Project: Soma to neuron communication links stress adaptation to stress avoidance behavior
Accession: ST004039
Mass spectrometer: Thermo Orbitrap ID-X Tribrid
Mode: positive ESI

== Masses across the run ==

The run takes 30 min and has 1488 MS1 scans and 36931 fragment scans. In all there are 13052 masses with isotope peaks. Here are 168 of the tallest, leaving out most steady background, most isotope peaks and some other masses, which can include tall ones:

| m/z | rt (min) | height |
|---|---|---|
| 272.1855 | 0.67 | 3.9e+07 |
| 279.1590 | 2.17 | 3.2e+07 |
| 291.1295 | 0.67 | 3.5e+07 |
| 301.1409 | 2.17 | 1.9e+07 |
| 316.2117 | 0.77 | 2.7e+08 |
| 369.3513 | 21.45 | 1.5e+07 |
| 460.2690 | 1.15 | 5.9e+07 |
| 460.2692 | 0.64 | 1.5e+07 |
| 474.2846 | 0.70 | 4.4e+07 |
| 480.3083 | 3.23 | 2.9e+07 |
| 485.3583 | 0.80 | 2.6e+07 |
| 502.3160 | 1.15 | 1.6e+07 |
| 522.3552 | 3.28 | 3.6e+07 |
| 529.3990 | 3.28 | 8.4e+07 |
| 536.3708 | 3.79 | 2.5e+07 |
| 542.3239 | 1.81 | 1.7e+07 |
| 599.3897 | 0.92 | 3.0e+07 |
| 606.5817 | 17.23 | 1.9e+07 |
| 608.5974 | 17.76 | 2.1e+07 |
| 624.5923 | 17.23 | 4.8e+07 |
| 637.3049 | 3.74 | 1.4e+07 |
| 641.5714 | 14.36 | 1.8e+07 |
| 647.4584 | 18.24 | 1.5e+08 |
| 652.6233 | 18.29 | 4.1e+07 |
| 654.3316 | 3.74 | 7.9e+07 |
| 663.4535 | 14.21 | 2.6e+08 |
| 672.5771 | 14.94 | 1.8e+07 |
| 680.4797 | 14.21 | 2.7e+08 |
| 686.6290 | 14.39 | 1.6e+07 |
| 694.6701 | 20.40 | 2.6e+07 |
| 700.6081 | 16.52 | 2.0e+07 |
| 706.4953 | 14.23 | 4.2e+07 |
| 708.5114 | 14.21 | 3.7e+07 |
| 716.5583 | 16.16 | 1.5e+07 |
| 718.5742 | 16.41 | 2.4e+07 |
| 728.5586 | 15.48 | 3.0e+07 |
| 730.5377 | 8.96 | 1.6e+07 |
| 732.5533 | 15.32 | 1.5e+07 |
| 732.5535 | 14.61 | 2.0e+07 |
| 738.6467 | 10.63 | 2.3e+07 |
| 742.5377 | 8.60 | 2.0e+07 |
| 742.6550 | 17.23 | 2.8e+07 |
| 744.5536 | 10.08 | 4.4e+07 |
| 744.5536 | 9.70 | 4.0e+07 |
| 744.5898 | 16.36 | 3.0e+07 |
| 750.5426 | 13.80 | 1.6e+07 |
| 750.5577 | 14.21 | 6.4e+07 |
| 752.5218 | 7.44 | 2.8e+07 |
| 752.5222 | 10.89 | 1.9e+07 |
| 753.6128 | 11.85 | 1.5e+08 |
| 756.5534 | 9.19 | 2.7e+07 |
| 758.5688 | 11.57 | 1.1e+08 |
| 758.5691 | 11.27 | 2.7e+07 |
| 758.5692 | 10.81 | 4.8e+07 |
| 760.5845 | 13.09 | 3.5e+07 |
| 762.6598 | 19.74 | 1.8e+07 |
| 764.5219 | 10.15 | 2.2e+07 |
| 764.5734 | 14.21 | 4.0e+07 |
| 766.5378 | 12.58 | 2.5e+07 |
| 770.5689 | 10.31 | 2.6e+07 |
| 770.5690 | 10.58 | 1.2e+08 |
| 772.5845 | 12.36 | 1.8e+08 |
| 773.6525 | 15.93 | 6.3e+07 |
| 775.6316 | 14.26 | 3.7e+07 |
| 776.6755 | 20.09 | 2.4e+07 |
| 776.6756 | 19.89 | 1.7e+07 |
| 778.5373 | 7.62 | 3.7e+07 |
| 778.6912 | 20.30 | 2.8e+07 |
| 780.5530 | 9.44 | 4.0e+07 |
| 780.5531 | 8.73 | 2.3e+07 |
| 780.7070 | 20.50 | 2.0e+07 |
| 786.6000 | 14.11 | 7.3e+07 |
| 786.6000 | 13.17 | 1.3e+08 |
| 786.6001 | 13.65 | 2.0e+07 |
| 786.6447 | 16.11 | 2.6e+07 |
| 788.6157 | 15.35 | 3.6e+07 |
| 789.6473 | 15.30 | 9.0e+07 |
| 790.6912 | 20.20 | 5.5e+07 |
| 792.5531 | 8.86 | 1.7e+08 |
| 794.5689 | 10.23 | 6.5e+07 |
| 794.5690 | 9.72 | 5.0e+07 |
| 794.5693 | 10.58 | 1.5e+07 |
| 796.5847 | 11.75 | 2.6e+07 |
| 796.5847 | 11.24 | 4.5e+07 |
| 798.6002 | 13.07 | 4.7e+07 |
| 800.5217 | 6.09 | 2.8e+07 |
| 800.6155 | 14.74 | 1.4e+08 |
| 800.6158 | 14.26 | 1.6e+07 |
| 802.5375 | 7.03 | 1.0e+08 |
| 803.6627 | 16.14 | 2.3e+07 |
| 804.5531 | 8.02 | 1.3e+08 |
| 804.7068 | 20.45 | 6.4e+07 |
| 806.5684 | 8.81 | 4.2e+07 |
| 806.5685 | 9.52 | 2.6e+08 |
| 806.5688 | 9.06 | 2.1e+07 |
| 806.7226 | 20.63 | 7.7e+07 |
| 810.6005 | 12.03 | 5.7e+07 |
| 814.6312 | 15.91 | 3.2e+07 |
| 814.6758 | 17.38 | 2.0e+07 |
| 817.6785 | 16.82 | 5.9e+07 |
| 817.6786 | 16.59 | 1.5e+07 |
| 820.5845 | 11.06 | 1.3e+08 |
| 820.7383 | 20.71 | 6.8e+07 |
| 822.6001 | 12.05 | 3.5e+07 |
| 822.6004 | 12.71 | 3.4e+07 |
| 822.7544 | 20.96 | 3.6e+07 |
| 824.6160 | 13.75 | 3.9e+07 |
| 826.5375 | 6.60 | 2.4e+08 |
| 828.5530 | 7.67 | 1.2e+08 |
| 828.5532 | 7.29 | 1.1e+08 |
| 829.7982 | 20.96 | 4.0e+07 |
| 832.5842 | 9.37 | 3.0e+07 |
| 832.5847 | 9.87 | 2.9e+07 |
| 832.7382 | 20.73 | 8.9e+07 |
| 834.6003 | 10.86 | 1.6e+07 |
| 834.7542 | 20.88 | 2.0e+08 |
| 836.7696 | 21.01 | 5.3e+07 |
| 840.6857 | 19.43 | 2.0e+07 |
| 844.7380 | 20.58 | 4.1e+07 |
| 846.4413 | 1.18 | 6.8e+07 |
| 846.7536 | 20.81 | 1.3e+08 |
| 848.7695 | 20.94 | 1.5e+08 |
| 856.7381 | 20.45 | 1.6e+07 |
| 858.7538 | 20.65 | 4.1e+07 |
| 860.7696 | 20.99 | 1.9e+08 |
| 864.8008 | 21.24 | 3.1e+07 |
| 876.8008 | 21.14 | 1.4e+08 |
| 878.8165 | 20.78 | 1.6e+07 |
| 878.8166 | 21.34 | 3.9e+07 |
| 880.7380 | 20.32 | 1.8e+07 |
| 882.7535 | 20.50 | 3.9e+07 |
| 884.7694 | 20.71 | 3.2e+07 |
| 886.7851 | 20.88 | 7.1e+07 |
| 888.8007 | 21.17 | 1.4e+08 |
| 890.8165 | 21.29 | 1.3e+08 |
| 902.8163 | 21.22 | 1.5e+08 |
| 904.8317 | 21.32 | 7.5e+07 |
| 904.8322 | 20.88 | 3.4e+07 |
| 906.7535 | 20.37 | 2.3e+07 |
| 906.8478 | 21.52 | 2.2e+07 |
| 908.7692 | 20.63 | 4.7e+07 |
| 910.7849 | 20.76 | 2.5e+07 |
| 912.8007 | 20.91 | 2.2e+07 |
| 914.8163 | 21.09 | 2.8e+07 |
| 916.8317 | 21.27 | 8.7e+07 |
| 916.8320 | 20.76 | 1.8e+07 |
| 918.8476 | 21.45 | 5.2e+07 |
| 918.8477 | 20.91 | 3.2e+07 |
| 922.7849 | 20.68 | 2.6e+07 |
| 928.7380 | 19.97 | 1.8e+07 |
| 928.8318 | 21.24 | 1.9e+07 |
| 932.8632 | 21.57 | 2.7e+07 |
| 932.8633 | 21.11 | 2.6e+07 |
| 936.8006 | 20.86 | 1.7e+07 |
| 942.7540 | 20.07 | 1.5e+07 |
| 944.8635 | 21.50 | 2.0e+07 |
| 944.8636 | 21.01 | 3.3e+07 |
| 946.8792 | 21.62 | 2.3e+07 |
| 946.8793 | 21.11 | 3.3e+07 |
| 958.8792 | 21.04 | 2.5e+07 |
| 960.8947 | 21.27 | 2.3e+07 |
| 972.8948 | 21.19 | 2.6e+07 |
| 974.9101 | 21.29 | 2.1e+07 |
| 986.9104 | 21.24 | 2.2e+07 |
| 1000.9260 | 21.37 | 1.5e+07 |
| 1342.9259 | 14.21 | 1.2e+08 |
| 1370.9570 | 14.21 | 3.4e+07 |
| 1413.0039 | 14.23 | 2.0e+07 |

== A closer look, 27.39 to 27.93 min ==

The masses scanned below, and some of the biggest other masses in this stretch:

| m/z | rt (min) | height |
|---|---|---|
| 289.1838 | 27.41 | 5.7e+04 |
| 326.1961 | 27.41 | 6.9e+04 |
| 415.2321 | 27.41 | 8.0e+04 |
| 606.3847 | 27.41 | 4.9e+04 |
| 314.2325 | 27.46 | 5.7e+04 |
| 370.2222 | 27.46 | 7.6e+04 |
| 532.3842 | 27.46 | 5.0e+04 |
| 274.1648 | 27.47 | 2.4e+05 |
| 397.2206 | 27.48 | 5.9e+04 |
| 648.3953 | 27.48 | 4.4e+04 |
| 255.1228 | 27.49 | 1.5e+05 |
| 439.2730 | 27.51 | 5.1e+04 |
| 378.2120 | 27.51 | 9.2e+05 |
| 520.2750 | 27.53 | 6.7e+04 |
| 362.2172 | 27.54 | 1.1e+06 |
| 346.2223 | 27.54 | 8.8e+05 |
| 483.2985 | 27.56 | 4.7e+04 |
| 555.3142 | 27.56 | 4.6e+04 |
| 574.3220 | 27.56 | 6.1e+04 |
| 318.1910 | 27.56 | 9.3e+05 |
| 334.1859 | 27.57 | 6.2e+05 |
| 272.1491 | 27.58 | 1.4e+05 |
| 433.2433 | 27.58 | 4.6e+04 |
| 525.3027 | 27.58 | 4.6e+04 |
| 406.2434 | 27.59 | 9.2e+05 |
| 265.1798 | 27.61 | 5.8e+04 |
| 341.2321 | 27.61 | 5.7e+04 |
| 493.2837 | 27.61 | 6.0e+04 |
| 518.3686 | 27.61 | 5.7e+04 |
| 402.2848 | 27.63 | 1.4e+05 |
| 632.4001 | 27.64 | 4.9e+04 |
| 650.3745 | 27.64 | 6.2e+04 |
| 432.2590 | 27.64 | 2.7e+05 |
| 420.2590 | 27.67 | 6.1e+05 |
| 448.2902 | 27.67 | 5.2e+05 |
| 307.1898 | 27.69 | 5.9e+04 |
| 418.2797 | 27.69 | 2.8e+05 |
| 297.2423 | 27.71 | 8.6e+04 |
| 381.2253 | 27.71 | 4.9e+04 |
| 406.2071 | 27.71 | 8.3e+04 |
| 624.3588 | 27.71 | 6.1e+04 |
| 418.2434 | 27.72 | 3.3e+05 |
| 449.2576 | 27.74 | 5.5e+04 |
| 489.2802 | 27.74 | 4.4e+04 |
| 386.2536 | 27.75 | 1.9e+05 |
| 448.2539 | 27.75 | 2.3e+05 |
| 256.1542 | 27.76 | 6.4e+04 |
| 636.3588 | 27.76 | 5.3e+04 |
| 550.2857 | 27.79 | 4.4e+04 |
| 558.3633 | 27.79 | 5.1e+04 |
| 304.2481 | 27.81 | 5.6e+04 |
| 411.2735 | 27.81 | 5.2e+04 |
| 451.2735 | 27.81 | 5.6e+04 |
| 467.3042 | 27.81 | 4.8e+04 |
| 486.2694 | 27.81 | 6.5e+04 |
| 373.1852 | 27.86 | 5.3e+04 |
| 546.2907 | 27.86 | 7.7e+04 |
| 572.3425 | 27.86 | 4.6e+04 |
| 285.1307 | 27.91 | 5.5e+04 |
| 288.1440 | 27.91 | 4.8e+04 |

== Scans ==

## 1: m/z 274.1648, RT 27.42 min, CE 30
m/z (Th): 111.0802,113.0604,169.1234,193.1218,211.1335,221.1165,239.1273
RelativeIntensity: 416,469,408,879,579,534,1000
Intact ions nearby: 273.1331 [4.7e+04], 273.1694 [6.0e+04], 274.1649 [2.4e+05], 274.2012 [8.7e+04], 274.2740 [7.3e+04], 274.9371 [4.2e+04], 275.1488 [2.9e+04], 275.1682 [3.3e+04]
Ion C13H24NO5+, likely [M+NH4]+ of C13H20O5; structure open. Estimated probability 0.94.
Structure candidates for C13H20O5 [M+NH4]+, most likely first: CC1CC(C)(C2OC(=O)C(C)C(O)C2C)OC1=O, p=19%; CC(=O)C1(C)CC2(O)CC(C)(C(C)=O)OC2(C)O1, p=8%; not listed, p=73%
Annotated peaks: m/z 239.1273 C13H19O4+ (loss of H2O + NH3); m/z 221.1165 C13H17O3+ (loss of 2 H2O + NH3); m/z 193.1218 C12H17O2+; m/z 113.0604 C6H9O2+; m/z 111.0802 C7H11O+

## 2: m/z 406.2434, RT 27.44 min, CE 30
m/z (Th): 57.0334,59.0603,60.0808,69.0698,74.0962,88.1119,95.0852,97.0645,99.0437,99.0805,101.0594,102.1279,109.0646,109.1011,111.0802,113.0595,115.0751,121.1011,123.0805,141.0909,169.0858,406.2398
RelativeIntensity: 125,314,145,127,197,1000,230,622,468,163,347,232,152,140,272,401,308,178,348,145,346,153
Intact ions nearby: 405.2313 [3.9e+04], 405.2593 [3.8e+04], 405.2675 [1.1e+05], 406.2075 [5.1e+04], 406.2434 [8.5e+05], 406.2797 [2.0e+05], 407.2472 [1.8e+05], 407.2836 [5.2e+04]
Ion formula probably C19H36NO8+. Estimated probability 0.76.
Annotated peaks: m/z 406.2398 C19H36NO8+ precursor; m/z 169.0858 C9H13O3+; m/z 141.0909 C8H13O2+; m/z 123.0805 C8H11O+; m/z 121.1011 C9H13+; m/z 115.0751 C6H11O2+; m/z 113.0595 C6H9O2+; m/z 111.0802 C7H11O+; m/z 109.1011 C8H13+; m/z 109.0646 C7H9O+; m/z 101.0594 C5H9O2+; m/z 99.0805 C6H11O+; m/z 99.0437 C5H7O2+; m/z 97.0645 C6H9O+; m/z 95.0852 C7H11+; m/z 69.0698 C5H9+; m/z 57.0334 C3H5O+

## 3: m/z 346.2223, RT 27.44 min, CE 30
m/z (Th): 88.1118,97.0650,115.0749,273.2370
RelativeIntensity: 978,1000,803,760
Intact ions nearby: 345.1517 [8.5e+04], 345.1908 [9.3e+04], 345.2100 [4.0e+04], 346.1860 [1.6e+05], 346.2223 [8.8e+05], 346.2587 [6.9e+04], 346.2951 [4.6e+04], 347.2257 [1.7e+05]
Composition C17H32NO6+; not identified further. Estimated probability 0.92.
Annotated peaks: m/z 115.0749 C6H11O2+; m/z 97.0650 C6H9O+; m/z 88.1118 C5H14N+

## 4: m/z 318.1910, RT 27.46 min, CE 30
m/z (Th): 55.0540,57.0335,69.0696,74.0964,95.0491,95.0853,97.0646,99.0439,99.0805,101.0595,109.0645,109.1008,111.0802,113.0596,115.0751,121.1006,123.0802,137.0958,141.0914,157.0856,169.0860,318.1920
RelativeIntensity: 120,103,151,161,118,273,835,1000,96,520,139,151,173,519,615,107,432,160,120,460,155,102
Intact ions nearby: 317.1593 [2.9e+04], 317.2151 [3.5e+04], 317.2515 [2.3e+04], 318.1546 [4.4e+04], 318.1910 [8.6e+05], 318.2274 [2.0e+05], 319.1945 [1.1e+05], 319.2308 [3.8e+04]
Composition C15H28NO6+; not identified further. Estimated probability 0.94.
Annotated peaks: m/z 318.1920 C15H28NO6+ precursor; m/z 169.0860 C9H13O3+; m/z 157.0856 C8H13O3+; m/z 141.0914 C8H13O2+; m/z 137.0958 C9H13O+; m/z 123.0802 C8H11O+; m/z 121.1006 C9H13+; m/z 115.0751 C6H11O2+; m/z 113.0596 C6H9O2+; m/z 111.0802 C7H11O+; m/z 109.1008 C8H13+; m/z 109.0645 C7H9O+; m/z 101.0595 C5H9O2+; m/z 99.0805 C6H11O+; m/z 99.0439 C5H7O2+; m/z 97.0646 C6H9O+; m/z 95.0853 C7H11+; m/z 95.0491 C6H7O+; m/z 69.0696 C5H9+; m/z 57.0335 C3H5O+; m/z 55.0540 C4H7+

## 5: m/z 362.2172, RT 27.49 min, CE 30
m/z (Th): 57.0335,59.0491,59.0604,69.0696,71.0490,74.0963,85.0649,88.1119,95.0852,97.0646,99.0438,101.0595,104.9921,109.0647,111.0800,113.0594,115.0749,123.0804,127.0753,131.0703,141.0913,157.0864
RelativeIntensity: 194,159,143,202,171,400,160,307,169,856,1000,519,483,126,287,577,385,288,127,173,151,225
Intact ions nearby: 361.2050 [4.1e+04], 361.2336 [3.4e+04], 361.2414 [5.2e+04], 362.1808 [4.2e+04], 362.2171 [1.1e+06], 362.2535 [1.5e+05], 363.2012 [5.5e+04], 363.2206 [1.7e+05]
Composition C17H32NO7+; not identified further. Estimated probability 0.98.
Annotated peaks: m/z 157.0864 C8H13O3+; m/z 141.0913 C8H13O2+; m/z 131.0703 C6H11O3+; m/z 127.0753 C7H11O2+; m/z 123.0804 C8H11O+; m/z 115.0749 C6H11O2+; m/z 113.0594 C6H9O2+; m/z 111.0800 C7H11O+; m/z 109.0647 C7H9O+; m/z 101.0595 C5H9O2+; m/z 99.0438 C5H7O2+; m/z 97.0646 C6H9O+; m/z 95.0852 C7H11+; m/z 85.0649 C5H9O+; m/z 71.0490 C4H7O+; m/z 69.0696 C5H9+; m/z 59.0491 C3H7O+; m/z 57.0335 C3H5O+

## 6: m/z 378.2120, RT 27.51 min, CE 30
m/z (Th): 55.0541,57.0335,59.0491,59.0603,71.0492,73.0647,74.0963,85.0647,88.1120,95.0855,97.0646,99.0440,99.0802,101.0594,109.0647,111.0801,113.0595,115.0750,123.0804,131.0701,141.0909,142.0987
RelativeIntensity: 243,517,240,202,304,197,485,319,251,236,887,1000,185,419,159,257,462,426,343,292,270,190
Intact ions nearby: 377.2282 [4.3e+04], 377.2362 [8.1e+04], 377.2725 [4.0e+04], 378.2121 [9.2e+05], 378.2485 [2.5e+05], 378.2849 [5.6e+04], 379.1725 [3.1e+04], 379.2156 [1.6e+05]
Composition C17H32NO8+; not identified further. Estimated probability 0.91.
Annotated peaks: m/z 141.0909 C8H13O2+; m/z 131.0701 C6H11O3+; m/z 123.0804 C8H11O+; m/z 115.0750 C6H11O2+; m/z 113.0595 C6H9O2+; m/z 111.0801 C7H11O+; m/z 109.0647 C7H9O+; m/z 101.0594 C5H9O2+; m/z 99.0802 C6H11O+; m/z 99.0440 C5H7O2+; m/z 97.0646 C6H9O+; m/z 95.0855 C7H11+; m/z 85.0647 C5H9O+; m/z 73.0647 C4H9O+; m/z 71.0492 C4H7O+; m/z 59.0491 C3H7O+; m/z 57.0335 C3H5O+; m/z 55.0541 C4H7+

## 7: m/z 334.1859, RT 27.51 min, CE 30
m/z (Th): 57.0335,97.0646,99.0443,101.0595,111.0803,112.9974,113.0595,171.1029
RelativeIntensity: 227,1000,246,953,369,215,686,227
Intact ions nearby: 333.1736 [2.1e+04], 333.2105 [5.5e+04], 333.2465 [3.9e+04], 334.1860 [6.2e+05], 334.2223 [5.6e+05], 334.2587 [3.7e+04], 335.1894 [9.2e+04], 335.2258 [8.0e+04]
Composition C15H28NO7+; not identified further. Estimated probability 0.97.
Annotated peaks: m/z 113.0595 C6H9O2+; m/z 111.0803 C7H11O+; m/z 101.0595 C5H9O2+; m/z 99.0443 C5H7O2+; m/z 97.0646 C6H9O+; m/z 57.0335 C3H5O+

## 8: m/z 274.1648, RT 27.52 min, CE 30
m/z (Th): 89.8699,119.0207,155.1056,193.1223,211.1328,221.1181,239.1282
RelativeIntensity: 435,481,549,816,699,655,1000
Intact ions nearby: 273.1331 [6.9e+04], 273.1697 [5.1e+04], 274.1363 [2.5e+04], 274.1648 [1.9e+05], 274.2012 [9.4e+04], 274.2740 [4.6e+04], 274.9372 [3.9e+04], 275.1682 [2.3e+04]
Composition C13H24NO5+; not identified further. Estimated probability 1.00.
Annotated peaks: m/z 239.1282 C13H19O4+ (loss of H2O + NH3); m/z 211.1328 C12H19O3+ (loss of CH5NO2); m/z 193.1223 C12H17O2+; m/z 155.1056 C9H15O2+

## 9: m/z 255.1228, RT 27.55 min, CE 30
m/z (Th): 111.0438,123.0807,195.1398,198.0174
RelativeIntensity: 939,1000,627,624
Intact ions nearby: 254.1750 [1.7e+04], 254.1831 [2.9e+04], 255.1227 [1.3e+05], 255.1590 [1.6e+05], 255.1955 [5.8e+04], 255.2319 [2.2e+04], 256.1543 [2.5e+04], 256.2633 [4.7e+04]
Composition C13H19O5+; not identified further. Another ion of the same compound would help confirm this. Estimated probability 0.93.
Annotated peaks: m/z 123.0807 C8H11O+; m/z 111.0438 C6H7O2+

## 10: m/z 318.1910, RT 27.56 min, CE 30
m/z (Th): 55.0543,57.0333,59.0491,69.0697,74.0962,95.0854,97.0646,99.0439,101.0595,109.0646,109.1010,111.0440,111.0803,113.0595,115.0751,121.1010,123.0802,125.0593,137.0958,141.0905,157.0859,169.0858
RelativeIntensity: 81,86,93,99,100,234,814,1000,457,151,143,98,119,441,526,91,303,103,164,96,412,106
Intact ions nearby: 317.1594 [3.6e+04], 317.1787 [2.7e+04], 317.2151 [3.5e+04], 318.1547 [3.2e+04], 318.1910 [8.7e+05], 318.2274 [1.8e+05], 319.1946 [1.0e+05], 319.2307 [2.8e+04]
Composition C15H28NO6+; not identified further. Estimated probability 0.94.
Annotated peaks: m/z 169.0858 C9H13O3+; m/z 157.0859 C8H13O3+; m/z 141.0905 C8H13O2+; m/z 137.0958 C9H13O+; m/z 125.0593 C7H9O2+; m/z 123.0802 C8H11O+; m/z 121.1010 C9H13+; m/z 115.0751 C6H11O2+; m/z 113.0595 C6H9O2+; m/z 111.0803 C7H11O+; m/z 111.0440 C6H7O2+; m/z 109.1010 C8H13+; m/z 109.0646 C7H9O+; m/z 101.0595 C5H9O2+; m/z 99.0439 C5H7O2+; m/z 97.0646 C6H9O+; m/z 95.0854 C7H11+; m/z 69.0697 C5H9+; m/z 59.0491 C3H7O+; m/z 57.0333 C3H5O+; m/z 55.0543 C4H7+

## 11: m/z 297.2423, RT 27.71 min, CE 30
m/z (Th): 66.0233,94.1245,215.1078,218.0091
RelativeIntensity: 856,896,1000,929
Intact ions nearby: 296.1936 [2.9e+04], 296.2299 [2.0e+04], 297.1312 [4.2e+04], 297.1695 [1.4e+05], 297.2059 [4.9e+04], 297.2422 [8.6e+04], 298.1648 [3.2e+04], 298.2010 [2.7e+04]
Composition C18H33O3+; not identified further. This scan alone may not settle the call. Much of the strong signal is not assigned to this ion. The spectrum may be mixed.

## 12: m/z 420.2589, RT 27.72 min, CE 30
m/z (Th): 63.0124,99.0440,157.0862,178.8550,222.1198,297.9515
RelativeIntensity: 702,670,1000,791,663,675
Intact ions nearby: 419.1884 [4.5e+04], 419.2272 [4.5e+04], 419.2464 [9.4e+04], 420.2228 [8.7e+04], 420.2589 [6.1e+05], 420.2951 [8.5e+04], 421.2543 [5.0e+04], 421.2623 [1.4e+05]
Ion formula probably C20H38NO8+. This scan alone may not settle the call. Much of the strong signal is not assigned to this ion.

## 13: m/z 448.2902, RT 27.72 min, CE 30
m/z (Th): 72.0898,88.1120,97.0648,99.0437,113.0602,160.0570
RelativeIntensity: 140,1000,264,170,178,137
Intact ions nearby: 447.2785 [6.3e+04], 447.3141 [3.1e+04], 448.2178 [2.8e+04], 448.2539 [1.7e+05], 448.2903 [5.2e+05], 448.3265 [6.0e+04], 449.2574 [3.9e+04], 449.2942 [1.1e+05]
Ion formula probably C22H42NO8+. Estimated probability 0.51.
Annotated peaks: m/z 113.0602 C6H9O2+; m/z 99.0437 C5H7O2+; m/z 97.0648 C6H9O+; m/z 88.1120 C5H14N+

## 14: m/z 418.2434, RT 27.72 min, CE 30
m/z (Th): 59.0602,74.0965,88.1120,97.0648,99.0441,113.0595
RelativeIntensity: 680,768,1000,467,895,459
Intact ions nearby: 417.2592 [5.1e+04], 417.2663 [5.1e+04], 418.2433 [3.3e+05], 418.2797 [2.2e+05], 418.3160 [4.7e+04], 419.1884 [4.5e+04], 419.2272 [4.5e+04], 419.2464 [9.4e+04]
Ion formula probably C20H36NO8+. Another ion of the same compound would help confirm this. Estimated probability 0.53.
Annotated peaks: m/z 113.0595 C6H9O2+; m/z 99.0441 C5H7O2+; m/z 97.0648 C6H9O+; m/z 88.1120 C5H14N+; m/z 74.0965 C4H12N+

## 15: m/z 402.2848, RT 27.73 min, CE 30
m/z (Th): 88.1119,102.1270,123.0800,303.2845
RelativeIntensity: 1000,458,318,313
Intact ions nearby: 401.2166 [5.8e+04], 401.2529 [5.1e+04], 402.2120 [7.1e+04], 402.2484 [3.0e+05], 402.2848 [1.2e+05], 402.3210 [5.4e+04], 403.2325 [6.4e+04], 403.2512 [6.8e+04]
Ion formula probably C21H40NO6+. Estimated probability 0.54. The spectrum may be mixed.
Annotated peaks: m/z 123.0800 C8H11O+; m/z 102.1270 C6H16N+; m/z 88.1119 C5H14N+

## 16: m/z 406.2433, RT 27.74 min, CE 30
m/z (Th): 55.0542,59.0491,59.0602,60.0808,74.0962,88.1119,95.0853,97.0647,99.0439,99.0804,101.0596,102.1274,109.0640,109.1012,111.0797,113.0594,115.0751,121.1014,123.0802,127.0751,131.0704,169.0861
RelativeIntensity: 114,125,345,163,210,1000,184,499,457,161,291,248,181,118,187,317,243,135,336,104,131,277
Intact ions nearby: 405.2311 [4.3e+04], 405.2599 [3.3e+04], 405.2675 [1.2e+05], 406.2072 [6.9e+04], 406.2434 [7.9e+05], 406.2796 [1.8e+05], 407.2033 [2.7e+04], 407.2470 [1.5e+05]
Ion formula probably C19H36NO8+. Estimated probability 0.76.
Annotated peaks: m/z 169.0861 C9H13O3+; m/z 131.0704 C6H11O3+; m/z 127.0751 C7H11O2+; m/z 123.0802 C8H11O+; m/z 121.1014 C9H13+; m/z 115.0751 C6H11O2+; m/z 113.0594 C6H9O2+; m/z 111.0797 C7H11O+; m/z 109.1012 C8H13+; m/z 109.0640 C7H9O+; m/z 101.0596 C5H9O2+; m/z 99.0804 C6H11O+; m/z 99.0439 C5H7O2+; m/z 97.0647 C6H9O+; m/z 95.0853 C7H11+; m/z 59.0491 C3H7O+; m/z 55.0542 C4H7+

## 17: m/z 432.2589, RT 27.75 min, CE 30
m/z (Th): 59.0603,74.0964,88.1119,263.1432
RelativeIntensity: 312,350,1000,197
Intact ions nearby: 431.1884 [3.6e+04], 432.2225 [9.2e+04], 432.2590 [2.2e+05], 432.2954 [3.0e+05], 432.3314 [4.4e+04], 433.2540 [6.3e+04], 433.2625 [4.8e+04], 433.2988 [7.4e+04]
Ion formula probably C21H38NO8+. This scan alone may not settle the call. Estimated probability 0.79. The spectrum may be mixed.
Annotated peaks: m/z 88.1119 C5H14N+; m/z 74.0964 C4H12N+

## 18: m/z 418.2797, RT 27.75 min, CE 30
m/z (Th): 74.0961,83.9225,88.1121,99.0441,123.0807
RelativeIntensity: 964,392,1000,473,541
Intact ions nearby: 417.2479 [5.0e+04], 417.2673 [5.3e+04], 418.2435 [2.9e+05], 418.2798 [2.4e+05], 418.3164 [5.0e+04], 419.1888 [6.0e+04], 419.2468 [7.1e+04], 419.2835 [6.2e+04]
Ion formula probably C21H40NO7+. Estimated probability 0.54. The spectrum may be mixed.
Annotated peaks: m/z 123.0807 C8H11O+; m/z 99.0441 C5H7O2+; m/z 88.1121 C5H14N+; m/z 74.0961 C4H12N+

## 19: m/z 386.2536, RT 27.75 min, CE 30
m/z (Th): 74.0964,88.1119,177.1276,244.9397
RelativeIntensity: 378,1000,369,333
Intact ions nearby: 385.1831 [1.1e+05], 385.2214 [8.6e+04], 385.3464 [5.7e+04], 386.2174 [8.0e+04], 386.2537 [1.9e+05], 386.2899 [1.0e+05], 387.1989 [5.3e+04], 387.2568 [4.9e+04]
Ion formula probably C20H36NO6+. This scan alone may not settle the call. Estimated probability 0.77. The spectrum may be mixed.
Annotated peaks: m/z 177.1276 C12H17O+; m/z 88.1119 C5H14N+; m/z 74.0964 C4H12N+

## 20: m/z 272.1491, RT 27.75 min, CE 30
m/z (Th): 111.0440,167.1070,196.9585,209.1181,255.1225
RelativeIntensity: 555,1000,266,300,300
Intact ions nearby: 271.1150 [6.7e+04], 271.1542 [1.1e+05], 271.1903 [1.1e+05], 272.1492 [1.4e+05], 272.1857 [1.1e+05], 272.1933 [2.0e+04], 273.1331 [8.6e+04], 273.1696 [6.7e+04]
Ion formula probably C13H22NO5+. Estimated probability 0.83. The spectrum may be mixed.
Annotated peaks: m/z 255.1225 C13H19O5+ (loss of NH3); m/z 167.1070 C10H15O2+; m/z 111.0440 C6H7O2+

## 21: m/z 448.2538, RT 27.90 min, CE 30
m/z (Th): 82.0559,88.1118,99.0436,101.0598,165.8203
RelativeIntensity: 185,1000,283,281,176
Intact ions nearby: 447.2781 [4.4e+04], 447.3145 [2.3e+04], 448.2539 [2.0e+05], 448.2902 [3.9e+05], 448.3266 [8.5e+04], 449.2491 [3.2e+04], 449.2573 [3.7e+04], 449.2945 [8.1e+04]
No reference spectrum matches. No formula scored well. Fragments with one fitting formula: 101.0598 C5H9O2+, 99.0436 C5H7O2+, 88.1118 C5H14N+. The spectrum may be mixed.

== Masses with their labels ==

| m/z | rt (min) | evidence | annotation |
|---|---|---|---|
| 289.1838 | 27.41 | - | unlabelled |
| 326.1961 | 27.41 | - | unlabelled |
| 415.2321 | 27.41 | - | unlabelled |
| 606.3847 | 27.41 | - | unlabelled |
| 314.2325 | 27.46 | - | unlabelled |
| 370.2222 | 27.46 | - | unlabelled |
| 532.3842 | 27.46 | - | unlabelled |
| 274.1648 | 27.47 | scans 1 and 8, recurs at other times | probably C13H20O5 [M+NH4]+ (perhaps background, or a peak's tail) |
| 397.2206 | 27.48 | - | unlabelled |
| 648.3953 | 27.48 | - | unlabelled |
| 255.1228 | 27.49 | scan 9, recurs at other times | probably C13H19O5+ (perhaps background, or a peak's tail) |
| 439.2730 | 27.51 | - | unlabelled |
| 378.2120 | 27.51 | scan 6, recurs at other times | C17H32NO8+ (perhaps background, or a peak's tail) |
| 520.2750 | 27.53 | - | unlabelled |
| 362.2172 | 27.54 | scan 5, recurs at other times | C17H32NO7+ (perhaps background, or a peak's tail) |
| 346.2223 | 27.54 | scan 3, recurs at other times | C17H32NO6+ (perhaps background, or a peak's tail) |
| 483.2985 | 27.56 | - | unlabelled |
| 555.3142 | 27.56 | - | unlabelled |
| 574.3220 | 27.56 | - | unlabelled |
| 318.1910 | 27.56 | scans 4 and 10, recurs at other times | C15H28NO6+ (perhaps background, or a peak's tail) |
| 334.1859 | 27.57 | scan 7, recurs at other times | C15H28NO7+ (perhaps background, or a peak's tail) |
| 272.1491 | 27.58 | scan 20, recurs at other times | tentatively C13H22NO5+ (the spectrum may be mixed) (perhaps background, or a peak's tail) |
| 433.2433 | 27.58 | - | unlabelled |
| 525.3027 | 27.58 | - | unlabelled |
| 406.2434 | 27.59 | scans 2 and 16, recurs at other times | tentatively C19H36NO8+ (perhaps background, or a peak's tail) |
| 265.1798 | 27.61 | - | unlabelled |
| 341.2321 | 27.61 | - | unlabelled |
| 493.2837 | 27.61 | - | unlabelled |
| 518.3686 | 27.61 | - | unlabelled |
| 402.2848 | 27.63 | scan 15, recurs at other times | tentatively C21H40NO6+ (the spectrum may be mixed) (perhaps background, or a peak's tail) |
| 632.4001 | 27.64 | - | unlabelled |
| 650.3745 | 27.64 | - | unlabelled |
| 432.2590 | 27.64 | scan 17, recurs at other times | tentatively C21H38NO8+ (the spectrum may be mixed) (perhaps background, or a peak's tail) |
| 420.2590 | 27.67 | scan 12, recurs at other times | tentatively C20H38NO8+ (the spectrum may be mixed) (perhaps background, or a peak's tail) |
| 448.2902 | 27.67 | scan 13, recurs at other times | tentatively C22H42NO8+ (perhaps background, or a peak's tail) |
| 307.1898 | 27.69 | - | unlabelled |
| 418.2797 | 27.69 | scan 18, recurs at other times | tentatively C21H40NO7+ (the spectrum may be mixed) (perhaps background, or a peak's tail) |
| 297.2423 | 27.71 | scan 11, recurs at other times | probably C18H33O3+ (the spectrum may be mixed) (perhaps background, or a peak's tail) |
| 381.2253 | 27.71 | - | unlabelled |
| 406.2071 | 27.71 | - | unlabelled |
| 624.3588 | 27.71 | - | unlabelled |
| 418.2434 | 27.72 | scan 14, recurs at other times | tentatively C20H36NO8+ (perhaps background, or a peak's tail) |
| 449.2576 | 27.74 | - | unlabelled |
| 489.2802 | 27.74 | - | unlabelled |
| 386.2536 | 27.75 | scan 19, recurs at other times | tentatively C20H36NO6+ (the spectrum may be mixed) (perhaps background, or a peak's tail) |
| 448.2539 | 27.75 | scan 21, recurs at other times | unlabelled (perhaps background, or a peak's tail) |
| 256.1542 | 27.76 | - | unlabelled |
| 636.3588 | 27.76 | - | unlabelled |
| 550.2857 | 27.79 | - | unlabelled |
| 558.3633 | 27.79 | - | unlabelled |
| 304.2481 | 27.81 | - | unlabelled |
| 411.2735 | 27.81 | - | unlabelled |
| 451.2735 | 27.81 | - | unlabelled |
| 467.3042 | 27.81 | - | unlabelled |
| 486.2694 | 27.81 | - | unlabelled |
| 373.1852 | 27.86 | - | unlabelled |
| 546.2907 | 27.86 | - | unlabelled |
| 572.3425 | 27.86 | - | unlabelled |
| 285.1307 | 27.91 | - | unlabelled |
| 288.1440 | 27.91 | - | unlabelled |